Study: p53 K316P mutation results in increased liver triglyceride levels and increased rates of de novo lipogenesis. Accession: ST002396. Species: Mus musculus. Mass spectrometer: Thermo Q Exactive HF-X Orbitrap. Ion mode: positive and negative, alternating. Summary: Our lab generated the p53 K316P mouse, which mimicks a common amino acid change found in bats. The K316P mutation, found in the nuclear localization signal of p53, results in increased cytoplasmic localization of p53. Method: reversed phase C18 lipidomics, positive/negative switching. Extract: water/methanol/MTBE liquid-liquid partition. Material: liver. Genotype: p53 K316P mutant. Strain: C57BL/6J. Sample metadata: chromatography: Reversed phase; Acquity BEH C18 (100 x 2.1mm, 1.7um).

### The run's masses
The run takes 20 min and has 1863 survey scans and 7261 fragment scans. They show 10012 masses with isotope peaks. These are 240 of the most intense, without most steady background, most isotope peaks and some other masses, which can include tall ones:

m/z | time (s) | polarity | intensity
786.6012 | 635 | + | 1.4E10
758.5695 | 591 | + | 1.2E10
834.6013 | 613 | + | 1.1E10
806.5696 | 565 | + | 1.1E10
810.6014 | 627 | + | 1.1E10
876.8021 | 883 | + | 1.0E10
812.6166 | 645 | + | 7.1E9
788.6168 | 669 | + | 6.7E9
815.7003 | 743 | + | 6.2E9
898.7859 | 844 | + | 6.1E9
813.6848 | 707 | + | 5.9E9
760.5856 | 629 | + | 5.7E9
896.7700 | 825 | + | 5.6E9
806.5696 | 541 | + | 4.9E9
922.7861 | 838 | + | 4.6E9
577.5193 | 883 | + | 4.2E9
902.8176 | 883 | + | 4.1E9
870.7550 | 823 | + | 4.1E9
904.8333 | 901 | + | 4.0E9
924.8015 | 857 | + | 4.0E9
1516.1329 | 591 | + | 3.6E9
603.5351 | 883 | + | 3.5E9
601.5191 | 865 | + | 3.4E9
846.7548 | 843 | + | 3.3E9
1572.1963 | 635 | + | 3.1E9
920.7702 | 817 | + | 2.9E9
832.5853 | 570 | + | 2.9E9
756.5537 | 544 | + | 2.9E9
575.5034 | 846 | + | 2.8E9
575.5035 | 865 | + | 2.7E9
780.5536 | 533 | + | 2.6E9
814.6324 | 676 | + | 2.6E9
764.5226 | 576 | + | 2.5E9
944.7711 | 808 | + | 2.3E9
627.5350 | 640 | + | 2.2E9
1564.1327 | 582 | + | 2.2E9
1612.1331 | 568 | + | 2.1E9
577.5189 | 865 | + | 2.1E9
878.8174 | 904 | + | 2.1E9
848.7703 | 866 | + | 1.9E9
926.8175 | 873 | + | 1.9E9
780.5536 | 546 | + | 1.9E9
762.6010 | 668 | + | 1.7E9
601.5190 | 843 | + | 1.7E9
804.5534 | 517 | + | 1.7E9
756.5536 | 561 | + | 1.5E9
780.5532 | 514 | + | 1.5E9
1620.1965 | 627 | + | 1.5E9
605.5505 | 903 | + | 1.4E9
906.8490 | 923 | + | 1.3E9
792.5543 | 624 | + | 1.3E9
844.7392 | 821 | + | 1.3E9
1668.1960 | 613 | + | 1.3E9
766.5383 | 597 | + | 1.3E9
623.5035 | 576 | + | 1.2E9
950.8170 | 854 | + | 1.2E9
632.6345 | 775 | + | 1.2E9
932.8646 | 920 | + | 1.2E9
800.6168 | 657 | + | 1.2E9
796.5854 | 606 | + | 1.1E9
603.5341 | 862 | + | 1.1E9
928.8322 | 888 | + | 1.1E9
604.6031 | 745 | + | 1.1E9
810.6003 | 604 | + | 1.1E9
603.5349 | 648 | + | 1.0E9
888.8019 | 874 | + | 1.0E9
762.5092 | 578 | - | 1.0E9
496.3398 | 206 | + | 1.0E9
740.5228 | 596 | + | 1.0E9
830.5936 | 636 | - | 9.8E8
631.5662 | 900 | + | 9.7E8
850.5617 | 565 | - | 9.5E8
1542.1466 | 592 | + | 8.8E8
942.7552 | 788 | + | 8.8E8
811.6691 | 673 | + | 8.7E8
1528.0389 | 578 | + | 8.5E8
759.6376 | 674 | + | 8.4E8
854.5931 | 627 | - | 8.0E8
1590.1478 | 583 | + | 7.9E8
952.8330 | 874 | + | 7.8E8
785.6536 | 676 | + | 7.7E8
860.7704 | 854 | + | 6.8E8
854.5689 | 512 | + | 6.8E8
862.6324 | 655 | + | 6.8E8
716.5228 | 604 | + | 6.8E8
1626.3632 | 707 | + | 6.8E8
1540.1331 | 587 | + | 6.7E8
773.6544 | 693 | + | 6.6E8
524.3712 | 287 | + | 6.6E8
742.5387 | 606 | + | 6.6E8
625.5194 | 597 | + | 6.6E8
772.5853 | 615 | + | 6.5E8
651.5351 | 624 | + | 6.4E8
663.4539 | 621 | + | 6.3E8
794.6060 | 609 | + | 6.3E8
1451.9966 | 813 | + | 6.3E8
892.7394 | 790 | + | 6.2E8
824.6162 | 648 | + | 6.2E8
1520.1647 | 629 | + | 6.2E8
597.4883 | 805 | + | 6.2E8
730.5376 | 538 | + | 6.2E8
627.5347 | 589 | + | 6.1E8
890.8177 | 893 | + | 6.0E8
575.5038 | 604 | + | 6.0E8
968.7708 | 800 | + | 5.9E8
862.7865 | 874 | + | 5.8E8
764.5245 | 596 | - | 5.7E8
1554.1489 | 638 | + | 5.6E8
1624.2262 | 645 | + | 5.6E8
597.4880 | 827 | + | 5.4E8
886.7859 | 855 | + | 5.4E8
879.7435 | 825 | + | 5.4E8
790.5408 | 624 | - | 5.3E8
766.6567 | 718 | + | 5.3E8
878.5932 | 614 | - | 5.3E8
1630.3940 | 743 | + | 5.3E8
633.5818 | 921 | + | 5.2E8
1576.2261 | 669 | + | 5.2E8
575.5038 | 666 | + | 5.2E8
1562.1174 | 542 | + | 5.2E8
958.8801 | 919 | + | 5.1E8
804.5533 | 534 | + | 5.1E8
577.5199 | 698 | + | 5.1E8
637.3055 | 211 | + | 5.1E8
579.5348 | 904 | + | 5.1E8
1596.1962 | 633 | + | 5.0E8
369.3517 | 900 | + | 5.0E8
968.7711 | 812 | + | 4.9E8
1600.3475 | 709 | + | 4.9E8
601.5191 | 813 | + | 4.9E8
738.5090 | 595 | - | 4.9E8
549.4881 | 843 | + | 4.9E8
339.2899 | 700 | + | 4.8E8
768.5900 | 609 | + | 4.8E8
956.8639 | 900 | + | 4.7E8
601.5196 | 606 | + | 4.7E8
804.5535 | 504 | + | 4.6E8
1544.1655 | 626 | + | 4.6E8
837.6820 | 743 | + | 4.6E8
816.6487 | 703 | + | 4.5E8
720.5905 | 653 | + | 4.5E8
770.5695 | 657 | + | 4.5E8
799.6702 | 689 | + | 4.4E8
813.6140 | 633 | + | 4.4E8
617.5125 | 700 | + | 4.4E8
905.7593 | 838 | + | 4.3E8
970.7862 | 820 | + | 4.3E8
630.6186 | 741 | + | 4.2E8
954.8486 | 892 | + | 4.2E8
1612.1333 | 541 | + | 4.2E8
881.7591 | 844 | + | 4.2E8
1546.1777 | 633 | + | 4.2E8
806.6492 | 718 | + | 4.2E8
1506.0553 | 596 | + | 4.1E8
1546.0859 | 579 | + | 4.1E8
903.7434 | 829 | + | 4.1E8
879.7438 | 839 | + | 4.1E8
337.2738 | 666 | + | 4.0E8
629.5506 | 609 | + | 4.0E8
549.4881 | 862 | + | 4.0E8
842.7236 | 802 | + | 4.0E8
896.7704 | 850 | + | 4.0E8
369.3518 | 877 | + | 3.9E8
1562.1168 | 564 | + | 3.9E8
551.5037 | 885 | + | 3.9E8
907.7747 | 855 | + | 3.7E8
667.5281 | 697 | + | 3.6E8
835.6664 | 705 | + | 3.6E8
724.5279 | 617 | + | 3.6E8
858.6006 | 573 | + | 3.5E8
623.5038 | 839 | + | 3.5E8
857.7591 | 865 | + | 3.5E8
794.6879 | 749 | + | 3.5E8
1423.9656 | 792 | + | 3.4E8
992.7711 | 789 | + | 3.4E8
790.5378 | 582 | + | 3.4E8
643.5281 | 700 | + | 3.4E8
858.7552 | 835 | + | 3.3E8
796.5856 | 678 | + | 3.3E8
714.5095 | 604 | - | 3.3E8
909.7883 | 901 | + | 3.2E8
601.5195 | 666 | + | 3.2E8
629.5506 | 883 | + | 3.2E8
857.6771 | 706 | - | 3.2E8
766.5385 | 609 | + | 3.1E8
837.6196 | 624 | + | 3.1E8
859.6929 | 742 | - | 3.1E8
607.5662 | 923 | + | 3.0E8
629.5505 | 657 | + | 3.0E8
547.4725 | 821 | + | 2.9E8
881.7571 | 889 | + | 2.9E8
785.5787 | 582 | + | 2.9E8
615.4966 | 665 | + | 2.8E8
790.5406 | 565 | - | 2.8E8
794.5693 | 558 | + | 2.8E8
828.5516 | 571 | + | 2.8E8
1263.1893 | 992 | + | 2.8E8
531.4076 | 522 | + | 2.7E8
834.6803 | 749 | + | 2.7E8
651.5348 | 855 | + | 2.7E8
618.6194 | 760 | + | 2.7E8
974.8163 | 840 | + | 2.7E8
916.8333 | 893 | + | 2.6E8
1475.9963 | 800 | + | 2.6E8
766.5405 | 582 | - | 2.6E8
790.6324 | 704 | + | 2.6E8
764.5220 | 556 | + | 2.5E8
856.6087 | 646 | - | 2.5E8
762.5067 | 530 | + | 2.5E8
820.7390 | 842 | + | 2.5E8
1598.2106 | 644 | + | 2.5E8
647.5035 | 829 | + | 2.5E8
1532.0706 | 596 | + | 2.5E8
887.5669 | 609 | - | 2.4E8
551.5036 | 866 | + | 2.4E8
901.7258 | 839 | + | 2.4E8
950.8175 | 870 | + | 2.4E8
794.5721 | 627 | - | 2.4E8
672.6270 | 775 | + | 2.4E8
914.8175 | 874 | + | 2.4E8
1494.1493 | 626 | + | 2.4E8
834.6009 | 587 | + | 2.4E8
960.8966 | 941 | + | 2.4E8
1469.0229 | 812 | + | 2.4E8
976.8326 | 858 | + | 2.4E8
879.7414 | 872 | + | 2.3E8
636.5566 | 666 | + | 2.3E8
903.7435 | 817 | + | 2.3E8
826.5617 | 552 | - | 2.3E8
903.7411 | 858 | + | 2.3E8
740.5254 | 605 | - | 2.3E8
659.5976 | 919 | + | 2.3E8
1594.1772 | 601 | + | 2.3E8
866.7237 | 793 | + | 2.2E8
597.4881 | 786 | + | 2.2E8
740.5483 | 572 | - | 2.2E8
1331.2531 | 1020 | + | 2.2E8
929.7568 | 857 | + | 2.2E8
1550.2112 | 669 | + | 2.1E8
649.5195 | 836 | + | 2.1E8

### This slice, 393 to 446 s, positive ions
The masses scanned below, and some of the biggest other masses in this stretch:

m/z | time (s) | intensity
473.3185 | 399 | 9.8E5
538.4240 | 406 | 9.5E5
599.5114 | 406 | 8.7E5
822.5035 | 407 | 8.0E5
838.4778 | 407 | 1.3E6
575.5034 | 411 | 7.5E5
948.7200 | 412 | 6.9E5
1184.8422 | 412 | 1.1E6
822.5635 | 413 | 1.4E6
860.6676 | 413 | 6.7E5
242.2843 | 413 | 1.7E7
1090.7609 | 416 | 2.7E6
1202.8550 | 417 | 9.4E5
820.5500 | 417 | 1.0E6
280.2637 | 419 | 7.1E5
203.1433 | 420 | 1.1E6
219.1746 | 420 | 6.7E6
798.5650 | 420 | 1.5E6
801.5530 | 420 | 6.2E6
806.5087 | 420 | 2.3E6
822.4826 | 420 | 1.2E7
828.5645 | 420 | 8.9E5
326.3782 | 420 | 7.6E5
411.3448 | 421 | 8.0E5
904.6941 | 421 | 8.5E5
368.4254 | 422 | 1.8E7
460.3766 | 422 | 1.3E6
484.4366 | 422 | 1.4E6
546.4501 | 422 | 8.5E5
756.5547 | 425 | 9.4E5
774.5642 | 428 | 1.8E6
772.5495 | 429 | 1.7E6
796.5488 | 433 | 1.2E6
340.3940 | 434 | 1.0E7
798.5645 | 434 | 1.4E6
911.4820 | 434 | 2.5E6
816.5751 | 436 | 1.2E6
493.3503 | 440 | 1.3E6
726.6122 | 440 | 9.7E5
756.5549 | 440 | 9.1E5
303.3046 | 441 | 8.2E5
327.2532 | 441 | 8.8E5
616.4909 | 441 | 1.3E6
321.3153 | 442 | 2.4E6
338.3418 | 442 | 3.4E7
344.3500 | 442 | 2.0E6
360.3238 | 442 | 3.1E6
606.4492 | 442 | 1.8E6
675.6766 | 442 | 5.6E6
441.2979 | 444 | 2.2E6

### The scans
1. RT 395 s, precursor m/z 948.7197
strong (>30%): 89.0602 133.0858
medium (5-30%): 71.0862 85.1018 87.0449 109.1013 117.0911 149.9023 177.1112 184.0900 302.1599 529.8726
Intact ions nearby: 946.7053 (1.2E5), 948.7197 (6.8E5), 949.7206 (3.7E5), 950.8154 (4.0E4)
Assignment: C48H102NO16+; most likely C48H98O16 as [M+NH4]+. No structure assigned.
Annotated peaks:
- 302.1599: C14H24NO6+
- 133.0858: C6H13O3+
- 117.0911: C6H13O2+
- 109.1013: C8H13+
- 89.0602: C4H9O2+
- 87.0449: C4H7O2+
- 85.1018: C6H13+
- 71.0862: C5H11+
Candidates for C48H98O16 [M+NH4]+, with the chance of each:
- 48% CCCCCCCCCCCCCCCCCCOCCOCCOCCOCCOCCOCCOCCOCCOCCOCCOCCOCCOCCOCCOCCO
- 52% something else

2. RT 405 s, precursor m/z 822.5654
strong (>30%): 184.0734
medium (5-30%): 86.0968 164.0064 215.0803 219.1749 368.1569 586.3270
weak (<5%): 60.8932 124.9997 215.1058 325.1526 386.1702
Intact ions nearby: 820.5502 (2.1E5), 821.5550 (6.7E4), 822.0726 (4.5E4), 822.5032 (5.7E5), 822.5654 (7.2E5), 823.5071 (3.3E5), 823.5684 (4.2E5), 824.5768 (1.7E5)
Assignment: Tentative composition C46H81NO9P+.
Annotated peaks:
- 219.1749: C15H23O+
- 184.0734: C5H15NO4P+
- 86.0968: C5H12N+

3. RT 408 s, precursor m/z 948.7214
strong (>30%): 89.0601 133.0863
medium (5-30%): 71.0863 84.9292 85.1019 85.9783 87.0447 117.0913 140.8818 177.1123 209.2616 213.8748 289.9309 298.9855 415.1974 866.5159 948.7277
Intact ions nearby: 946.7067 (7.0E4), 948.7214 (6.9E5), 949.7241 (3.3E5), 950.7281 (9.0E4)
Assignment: C48H102NO16+; most likely C48H98O16 as [M+NH4]+. No structure assigned.
Annotated peaks:
- 948.7277: C48H102NO16+ (precursor)
- 415.1974: C20H31O9+
- 177.1123: C8H17O4+
- 133.0863: C6H13O3+
- 117.0913: C6H13O2+
- 89.0601: C4H9O2+
- 87.0447: C4H7O2+
- 85.1019: C6H13+
- 71.0863: C5H11+
Candidates for C48H98O16 [M+NH4]+, with the chance of each:
- 48% CCCCCCCCCCCCCCCCCCOCCOCCOCCOCCOCCOCCOCCOCCOCCOCCOCCOCCOCCOCCOCCO
- 52% something else

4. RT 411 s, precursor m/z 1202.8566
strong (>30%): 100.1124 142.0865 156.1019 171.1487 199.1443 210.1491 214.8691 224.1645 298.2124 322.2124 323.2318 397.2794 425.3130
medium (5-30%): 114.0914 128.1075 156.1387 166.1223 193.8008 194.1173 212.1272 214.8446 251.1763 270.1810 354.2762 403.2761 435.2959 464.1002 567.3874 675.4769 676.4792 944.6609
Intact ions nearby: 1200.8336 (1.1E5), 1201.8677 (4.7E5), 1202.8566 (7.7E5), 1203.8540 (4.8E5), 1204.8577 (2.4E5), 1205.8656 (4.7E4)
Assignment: Low-mass fragments fit 156.1387 C9H18NO+, 142.0865 C7H12NO2+, 128.1075 C7H14NO+, 100.1124 C6H14N+. No formula scored well. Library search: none.

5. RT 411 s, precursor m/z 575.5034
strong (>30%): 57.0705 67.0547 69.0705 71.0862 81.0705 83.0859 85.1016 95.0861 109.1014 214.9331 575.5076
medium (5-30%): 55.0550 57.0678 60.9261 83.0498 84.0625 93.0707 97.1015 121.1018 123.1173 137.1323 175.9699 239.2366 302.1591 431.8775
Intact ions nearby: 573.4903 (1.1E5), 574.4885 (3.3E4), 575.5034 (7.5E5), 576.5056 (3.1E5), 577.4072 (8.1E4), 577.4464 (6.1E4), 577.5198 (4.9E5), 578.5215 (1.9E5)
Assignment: C37H67O4+; most likely C37H68O5 as [M+H-H2O]+. No structure assigned. Likely class: Glycerolipids.
Annotated peaks:
- 575.5076: C37H67O4+ (precursor)
- 137.1323: C10H17+
- 123.1173: C9H15+
- 121.1018: C9H13+
- 109.1014: C8H13+
- 97.1015: C7H13+
- 95.0861: C7H11+
- 93.0707: C7H9+
- 85.1016: C6H13+
- 83.0859: C6H11+
- 83.0498: C5H7O+
- 81.0705: C6H9+
- 71.0862: C5H11+
- 69.0705: C5H9+
- 67.0547: C5H7+
- 57.0705: C4H9+
- 55.0550: C4H7+

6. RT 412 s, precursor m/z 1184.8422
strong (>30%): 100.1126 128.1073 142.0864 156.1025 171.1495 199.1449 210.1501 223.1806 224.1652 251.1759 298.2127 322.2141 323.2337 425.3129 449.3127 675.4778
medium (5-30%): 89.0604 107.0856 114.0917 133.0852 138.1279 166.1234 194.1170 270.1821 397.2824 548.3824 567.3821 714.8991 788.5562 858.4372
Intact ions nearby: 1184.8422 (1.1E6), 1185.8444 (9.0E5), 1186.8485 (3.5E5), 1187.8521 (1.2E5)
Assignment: [M+H]+ of C62H109N11O11; a weak lead is CC=CCC(C)C=C1C(=O)NC(CC)C(=O)N(C)CC(=O)N(C)C(CC(C)C)C(=O)NC(C(C)C)C(=O)N(C)C(CC(C)C)C(=O)NC(C)C(=O)NC(C)C(=O)N(C)C(CC(C)C)C(=O)N(C)C(CC(C)C)C(=O)N(C)C(C(C)C)C(=O)N1C or something close to it.
Annotated peaks:
- 323.2337: C18H31N2O3+
- 322.2141: C17H28N3O3+
- 298.2127: C15H28N3O3+
- 270.1821: C13H24N3O3+
- 251.1759: C14H23N2O2+
- 224.1652: C13H22NO2+
- 223.1806: C13H23N2O+
- 210.1501: C12H20NO2+
- 199.1449: C10H19N2O2+
- 194.1170: C9H14N4O+•
- 171.1495: C9H19N2O+
- 166.1234: C10H16NO+
- 156.1025: C8H14NO2+
- 142.0864: C7H12NO2+
- 138.1279: C9H16N+
- 128.1073: C7H14NO+
- 114.0917: C6H12NO+
- 107.0856: C8H11+
- 100.1126: C6H14N+
Candidates, with the chance of each:
- 21% CC=CCC(C)C=C1C(=O)NC(CC)C(=O)N(C)CC(=O)N(C)C(CC(C)C)C(=O)NC(C(C)C)C(=O)N(C)C(CC(C)C)C(=O)NC(C)C(=O)NC(C)C(=O)N(C)C(CC(C)C)C(=O)N(C)C(CC(C)C)C(=O)N(C)C(C(C)C)C(=O)N1C as [M+H]+
- 5% CC=CCC(C)C1CC(C)C2C(=O)N(C)C1C(=O)NC(CC)C(=O)N(C)CC(=O)N(C)C(CC(C)C)C(=O)NC(C(C)C)C(=O)N(C)C(CC(C)C)C(=O)NC(C)C(=O)NC(C)C(=O)N(C)C(CC(C)C)C(=O)N(C)C(CC(C)C)C(=O)N2C as [M+H]+
- 3% Isocyclosporin A, CC=CCC(C)C1OC(=O)C(C(C)C)N(C)C(=O)C(CC(C)C)N(C)C(=O)C(CC(C)C)N(C)C(=O)C(C)NC(=O)C(C)NC(=O)C(CC(C)C)N(C)C(=O)C(C(C)C)NC(=O)C(CC(C)C)N(C)C(=O)CN(C)C(=O)C(CC)NC(=O)C1NC as [M+H-H2O]+
- 71% something else

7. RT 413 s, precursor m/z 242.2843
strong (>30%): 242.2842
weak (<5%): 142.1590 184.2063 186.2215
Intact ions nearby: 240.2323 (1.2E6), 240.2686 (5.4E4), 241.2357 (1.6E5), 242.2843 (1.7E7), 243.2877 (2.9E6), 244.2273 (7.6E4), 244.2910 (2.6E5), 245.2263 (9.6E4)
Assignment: [M]+ of C16H36N; probably Tetrabutylammonium, CCCC[N+](CCCC)(CCCC)CCCC or a near isomer. Likely class: Organonitrogen compounds.
Annotated peaks:
- 242.2842: C16H36N+ (precursor)
- 186.2215: C12H28N+
- 184.2063: C12H26N+
- 142.1590: C9H20N+
Candidates for C16H36N [M]+, with the chance of each:
- 48% Tetrabutylammonium, CCCC[N+](CCCC)(CCCC)CCCC
- 52% something else

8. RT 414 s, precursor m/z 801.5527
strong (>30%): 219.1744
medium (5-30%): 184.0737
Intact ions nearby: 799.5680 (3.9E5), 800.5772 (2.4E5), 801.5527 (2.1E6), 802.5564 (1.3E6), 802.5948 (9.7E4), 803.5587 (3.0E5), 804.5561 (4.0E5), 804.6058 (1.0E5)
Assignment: Tentative composition C48H73N4O6+.
Annotated peaks:
- 219.1744: C15H23O+

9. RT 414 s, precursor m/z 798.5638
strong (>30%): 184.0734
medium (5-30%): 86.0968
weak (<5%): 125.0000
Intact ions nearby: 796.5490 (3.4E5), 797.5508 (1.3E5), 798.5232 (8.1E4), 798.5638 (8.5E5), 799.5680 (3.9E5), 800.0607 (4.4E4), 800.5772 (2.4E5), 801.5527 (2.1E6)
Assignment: Lipid PC 36:4;O (C44H80NO9P, [M+H]+); chains and positions are not fixed.
Annotated peaks:
- 184.0734: C5H15NO4P+
- 86.0968: C5H12N+

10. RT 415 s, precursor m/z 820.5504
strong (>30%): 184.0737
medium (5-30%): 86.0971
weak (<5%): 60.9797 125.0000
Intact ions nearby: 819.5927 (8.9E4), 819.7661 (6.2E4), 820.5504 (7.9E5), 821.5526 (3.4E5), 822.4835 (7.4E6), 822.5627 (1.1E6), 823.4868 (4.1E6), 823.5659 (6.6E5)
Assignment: Elutes with scan 9, and together they fit one molecule, C44H80NO9P, as [M+H]+ there and [M+Na]+ here. Going by this scan only: Probably PC 38:7;O, C46H78NO9P, as [M+H]+.
Annotated peaks:
- 184.0737: C5H15NO4P+
- 86.0971: C5H12N+

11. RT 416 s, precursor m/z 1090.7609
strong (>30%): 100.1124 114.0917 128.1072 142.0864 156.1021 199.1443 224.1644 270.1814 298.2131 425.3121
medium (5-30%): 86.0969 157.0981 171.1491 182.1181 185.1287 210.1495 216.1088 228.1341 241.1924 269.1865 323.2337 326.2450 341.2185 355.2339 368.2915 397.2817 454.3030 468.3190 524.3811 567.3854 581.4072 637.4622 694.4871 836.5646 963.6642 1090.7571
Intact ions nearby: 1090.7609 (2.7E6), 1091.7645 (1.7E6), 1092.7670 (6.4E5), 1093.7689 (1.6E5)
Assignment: C55H100N11O11+; most likely C55H99N11O11 as [M+H]+. No structure assigned.
Annotated peaks:
- 1090.7571: C55H100N11O11+ (precursor)
- 368.2915: C20H38N3O3+
- 326.2450: C17H32N3O3+
- 323.2337: C18H31N2O3+
- 298.2131: C15H28N3O3+
- 270.1814: C13H24N3O3+
- 269.1865: C14H25N2O3+
- 241.1924: C13H25N2O2+
- 228.1341: C10H18N3O3+
- 224.1644: C13H22NO2+
- 210.1495: C12H20NO2+
- 199.1443: C10H19N2O2+
- 185.1287: C9H17N2O2+
- 182.1181: C10H16NO2+
- 171.1491: C9H19N2O+
- 157.0981: C7H13N2O2+
- 156.1021: C8H14NO2+
- 142.0864: C7H12NO2+
- 128.1072: C7H14NO+
- 114.0917: C6H12NO+
- 100.1124: C6H14N+
- 86.0969: C5H12N+
Candidates for C55H99N11O11 [M+H]+, with the chance of each:
- 17% CCC1NC(=O)CN(C)C(=O)C(C(C)C)N(C)C(=O)C(CC(C)C)N(C)C(=O)C(CC(C)C)N(C)C(=O)C(C)NC(=O)C(C)NC(=O)C(CC(C)C)N(C)C(=O)C(C(C)C)NC(=O)C(CC(C)C)N(C)C(=O)CN(C)C1=O
- 83% something else

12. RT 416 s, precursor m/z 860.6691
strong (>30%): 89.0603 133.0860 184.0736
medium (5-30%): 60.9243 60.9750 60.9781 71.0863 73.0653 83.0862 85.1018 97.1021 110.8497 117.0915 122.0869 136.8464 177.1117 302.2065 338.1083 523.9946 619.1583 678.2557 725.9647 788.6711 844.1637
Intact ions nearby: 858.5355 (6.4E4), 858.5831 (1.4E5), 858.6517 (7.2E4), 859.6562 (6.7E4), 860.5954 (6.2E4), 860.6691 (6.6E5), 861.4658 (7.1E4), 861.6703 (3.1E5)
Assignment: Low-mass fragments fit 117.0915 C6H13O2+, 97.1021 C7H13+, 89.0603 C4H9O2+, 85.1018 C6H13+, 83.0862 C6H11+, 73.0653 C4H9O+, 71.0863 C5H11+. Often a marker: 89.0603 (polyethylene glycol unit); isomers are possible. No formula scored well. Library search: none.

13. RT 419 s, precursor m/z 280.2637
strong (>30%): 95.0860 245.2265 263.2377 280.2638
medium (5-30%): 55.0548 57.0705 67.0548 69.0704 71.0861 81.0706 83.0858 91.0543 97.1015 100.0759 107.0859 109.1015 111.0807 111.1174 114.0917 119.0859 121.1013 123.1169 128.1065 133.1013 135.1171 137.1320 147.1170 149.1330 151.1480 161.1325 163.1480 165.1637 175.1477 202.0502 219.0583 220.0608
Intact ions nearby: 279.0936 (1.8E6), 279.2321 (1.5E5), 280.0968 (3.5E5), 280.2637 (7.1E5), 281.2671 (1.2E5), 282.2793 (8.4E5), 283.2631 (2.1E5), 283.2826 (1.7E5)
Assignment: The ion is C18H34NO+.
Annotated peaks:
- 280.2638: C18H34NO+ (precursor)
- 263.2377: C18H31O+
- 245.2265: C18H29+
- 165.1637: C12H21+
- 163.1480: C12H19+
- 151.1480: C11H19+
- 149.1330: C11H17+
- 147.1170: C11H15+
- 135.1171: C10H15+
- 133.1013: C10H13+
- 128.1065: C7H14NO+
- 123.1169: C9H15+
- 121.1013: C9H13+
- 119.0859: C9H11+
- 114.0917: C6H12NO+
- 111.1174: C8H15+
- 111.0807: C7H11O+
- 109.1015: C8H13+
- 107.0859: C8H11+
- 100.0759: C5H10NO+
- 97.1015: C7H13+
- 95.0860: C7H11+
- 91.0543: C7H7+
- 83.0858: C6H11+
- 81.0706: C6H9+
- 71.0861: C5H11+
- 69.0704: C5H9+
- 67.0548: C5H7+
- 57.0705: C4H9+
- 55.0548: C4H7+

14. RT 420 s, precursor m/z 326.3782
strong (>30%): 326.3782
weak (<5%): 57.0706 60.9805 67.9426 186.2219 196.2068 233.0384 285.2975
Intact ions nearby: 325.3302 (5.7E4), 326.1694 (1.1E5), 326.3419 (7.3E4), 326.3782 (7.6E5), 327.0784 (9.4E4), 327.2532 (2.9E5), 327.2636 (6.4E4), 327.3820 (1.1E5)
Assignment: [M]+ of C22H48N; a weak lead is Didecyl-dimethylammonium, CCCCCCCCCC[N+](C)(C)CCCCCCCCCC or something close to it.

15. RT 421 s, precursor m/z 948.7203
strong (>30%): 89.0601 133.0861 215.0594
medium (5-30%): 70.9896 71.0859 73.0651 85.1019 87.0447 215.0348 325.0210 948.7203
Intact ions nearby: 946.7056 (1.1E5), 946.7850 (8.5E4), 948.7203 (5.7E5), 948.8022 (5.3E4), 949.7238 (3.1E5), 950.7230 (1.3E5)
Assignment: Tentative composition C48H102NO16+.
Annotated peaks:
- 948.7203: C48H102NO16+ (precursor)
- 215.0594: C12H9NO3+•
- 215.0348: C12H7O4+
- 133.0861: C6H13O3+
- 89.0601: C4H9O2+
- 87.0447: C4H7O2+
- 85.1019: C6H13+
- 73.0651: C4H9O+
- 71.0859: C5H11+

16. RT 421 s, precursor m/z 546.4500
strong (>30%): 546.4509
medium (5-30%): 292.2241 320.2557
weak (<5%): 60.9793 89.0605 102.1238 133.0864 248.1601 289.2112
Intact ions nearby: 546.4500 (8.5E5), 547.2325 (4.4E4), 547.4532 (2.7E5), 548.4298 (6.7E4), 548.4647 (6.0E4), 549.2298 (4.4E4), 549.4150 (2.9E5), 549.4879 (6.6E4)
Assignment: Low-mass fragments fit 133.0864 C6H13O3+, 89.0605 C4H9O2+. Often a marker: 133.0864 (polyethylene glycol unit), 89.0605 (polyethylene glycol unit); isomers are possible. No formula scored well. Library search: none.

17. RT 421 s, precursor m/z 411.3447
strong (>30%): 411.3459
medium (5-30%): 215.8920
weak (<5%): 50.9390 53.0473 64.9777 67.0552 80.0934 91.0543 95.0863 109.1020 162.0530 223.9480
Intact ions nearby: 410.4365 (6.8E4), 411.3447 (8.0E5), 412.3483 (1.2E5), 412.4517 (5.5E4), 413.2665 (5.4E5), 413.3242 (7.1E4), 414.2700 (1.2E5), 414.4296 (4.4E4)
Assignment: Low-mass fragments fit 109.1020 C8H13+, 95.0863 C7H11+, 91.0543 C7H7+, 67.0552 C5H7+. Often a marker: 91.0543 (benzyl or tropylium); isomers are possible. No formula scored well. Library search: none.

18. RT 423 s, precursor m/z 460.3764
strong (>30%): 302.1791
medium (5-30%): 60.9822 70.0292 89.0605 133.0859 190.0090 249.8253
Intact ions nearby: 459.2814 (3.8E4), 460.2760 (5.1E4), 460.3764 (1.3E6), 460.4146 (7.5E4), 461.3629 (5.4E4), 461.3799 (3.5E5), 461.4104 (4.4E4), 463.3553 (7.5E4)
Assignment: Low-mass fragments fit 89.0605 C4H9O2+, 70.0292 C3H4NO+. No formula scored well. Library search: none.

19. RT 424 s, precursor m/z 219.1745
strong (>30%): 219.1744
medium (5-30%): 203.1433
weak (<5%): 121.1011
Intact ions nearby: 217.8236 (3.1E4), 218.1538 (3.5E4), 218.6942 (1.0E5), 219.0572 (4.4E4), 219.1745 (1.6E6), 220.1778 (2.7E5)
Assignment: Comes out with scan 8, which has this ion among its fragments, so it may be a piece formed before the scan. From this scan alone: The ion is C15H23O+. This scan alone may not settle the call.
Annotated peaks:
- 219.1744: C15H23O+ (precursor)
- 203.1433: C14H19O+
- 121.1011: C9H13+
Candidates for C15H22O [M+H]+, with the chance of each:
- 5% 2-[1-methyl-2,4-bis(prop-1-en-2-yl)cyclohexyl]ethenone, C=C(C)C1CCC(C)(C=C=O)C(C(=C)C)C1
- 4% CC=CC1CC=C2C(CCC(C)C2C=O)C1
- 4% 1-(3-methylbuta-1,3-dien-2-yloxy)adamantane, C=C(C)C(=C)OC12CC3CC(CC(C3)C1)C2
- 87% something else

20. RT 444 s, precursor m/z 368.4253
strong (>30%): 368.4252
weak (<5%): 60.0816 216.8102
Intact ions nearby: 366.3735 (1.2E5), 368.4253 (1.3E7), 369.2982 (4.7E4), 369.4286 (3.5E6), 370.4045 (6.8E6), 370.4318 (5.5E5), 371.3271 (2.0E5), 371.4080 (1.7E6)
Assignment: Tentative composition C25H54N+. This scan alone may not settle the call.
Annotated peaks:
- 368.4252: C25H54N+ (precursor)
- 60.0816: C3H10N+

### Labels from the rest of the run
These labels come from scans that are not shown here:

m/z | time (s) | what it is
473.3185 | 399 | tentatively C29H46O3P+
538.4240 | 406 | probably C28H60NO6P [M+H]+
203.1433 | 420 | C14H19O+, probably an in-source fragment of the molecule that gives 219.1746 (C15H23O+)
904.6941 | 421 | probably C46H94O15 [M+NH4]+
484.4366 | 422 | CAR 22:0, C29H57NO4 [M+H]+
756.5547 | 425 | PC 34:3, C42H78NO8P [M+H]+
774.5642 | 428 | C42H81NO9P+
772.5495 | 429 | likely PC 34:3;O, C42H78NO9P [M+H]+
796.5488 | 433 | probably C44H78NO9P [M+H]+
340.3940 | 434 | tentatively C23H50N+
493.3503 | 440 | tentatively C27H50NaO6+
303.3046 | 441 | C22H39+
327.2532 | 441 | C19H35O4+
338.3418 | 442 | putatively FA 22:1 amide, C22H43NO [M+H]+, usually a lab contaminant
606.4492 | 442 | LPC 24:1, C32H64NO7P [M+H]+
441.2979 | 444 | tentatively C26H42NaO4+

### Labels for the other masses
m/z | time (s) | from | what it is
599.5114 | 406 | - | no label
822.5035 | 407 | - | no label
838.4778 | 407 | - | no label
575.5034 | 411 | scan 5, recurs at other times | probably C37H68O5 [M+H-H2O]+ (perhaps background, or a peak's tail)
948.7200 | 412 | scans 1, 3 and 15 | probably C48H98O16 [M+NH4]+
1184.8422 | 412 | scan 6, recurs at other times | tentatively CC=CCC(C)C=C1C(=O)NC(CC)C(=O)N(C)CC(=O)N(C)C(CC(C)C)C(=O)NC(C(C)C)C(=O)N(C)C(CC(C)C)C(=O)NC(C)C(=O)NC(C)C(=O)N(C)C(CC(C)C)C(=O)N(C)C(CC(C)C)C(=O)N(C)C(C(C)C)C(=O)N1C or an isomer, C62H109N11O11 [M+H]+ (perhaps background, or a peak's tail)
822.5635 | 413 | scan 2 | tentatively C46H81NO9P+
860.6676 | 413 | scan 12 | no label
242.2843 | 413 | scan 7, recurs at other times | likely Tetrabutylammonium or an isomer, C16H36N [M]+, usually a lab contaminant (perhaps background, or a peak's tail)
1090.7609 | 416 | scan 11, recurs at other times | probably C55H99N11O11 [M+H]+ (perhaps background, or a peak's tail)
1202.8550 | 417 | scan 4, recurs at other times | no label (perhaps background, or a peak's tail)
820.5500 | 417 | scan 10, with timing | likely PC 38:7;O, C46H78NO9P [M+H]+, though it may just be [M+Na]+ of the molecule that gives 798.5650 (PC 36:4;O)
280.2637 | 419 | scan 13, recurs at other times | C18H34NO+ (perhaps background, or a peak's tail)
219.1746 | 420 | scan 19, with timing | C15H23O+, probably an in-source fragment of the molecule that gives 801.5530 (tentatively C48H69N3O6)
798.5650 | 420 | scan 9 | PC 36:4;O, C44H80NO9P [M+H]+
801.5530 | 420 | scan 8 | tentatively C48H73N4O6+, which with 806.5087, 822.4826 and 219.1746 fits [M+NH4]+ of C48H69N3O6
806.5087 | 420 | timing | probably [M+Na]+ of the molecule that gives 801.5530 (tentatively C48H69N3O6)
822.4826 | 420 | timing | probably [M+K]+ of the molecule that gives 801.5530 (tentatively C48H69N3O6)
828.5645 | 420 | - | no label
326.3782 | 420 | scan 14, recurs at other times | tentatively Didecyl-dimethylammonium or an isomer, C22H48N [M]+, usually a lab contaminant (perhaps background, or a peak's tail)
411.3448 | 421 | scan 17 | no label
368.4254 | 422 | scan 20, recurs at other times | tentatively C25H54N+ (perhaps background, or a peak's tail)
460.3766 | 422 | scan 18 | no label
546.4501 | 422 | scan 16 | no label
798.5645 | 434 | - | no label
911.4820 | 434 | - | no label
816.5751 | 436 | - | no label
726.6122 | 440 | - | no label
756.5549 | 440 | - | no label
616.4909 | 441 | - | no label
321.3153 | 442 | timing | probably [M+H-NH3]+ of the molecule that gives 338.3418 (putatively FA 22:1 amide), usually a lab contaminant
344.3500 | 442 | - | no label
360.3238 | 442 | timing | probably [M+Na]+ of the molecule that gives 338.3418 (putatively FA 22:1 amide), usually a lab contaminant
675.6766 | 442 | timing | probably [2M+H]+ of the molecule that gives 338.3418 (putatively FA 22:1 amide), usually a lab contaminant

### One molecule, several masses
- At 420 s, 4 masses probably come from one molecule, C48H69N3O6: 801.5530 [M+NH4]+, 806.5087 [M+Na]+, 822.4826 [M+K]+ and 219.1746 fragment.
- At 442 s, 4 masses probably come from one molecule, putatively FA 22:1 amide (C22H43NO), usually a lab contaminant: 338.3418 [M+H]+, 360.3238 [M+Na]+, 675.6766 [2M+H]+ and 321.3153 [M+H-NH3]+.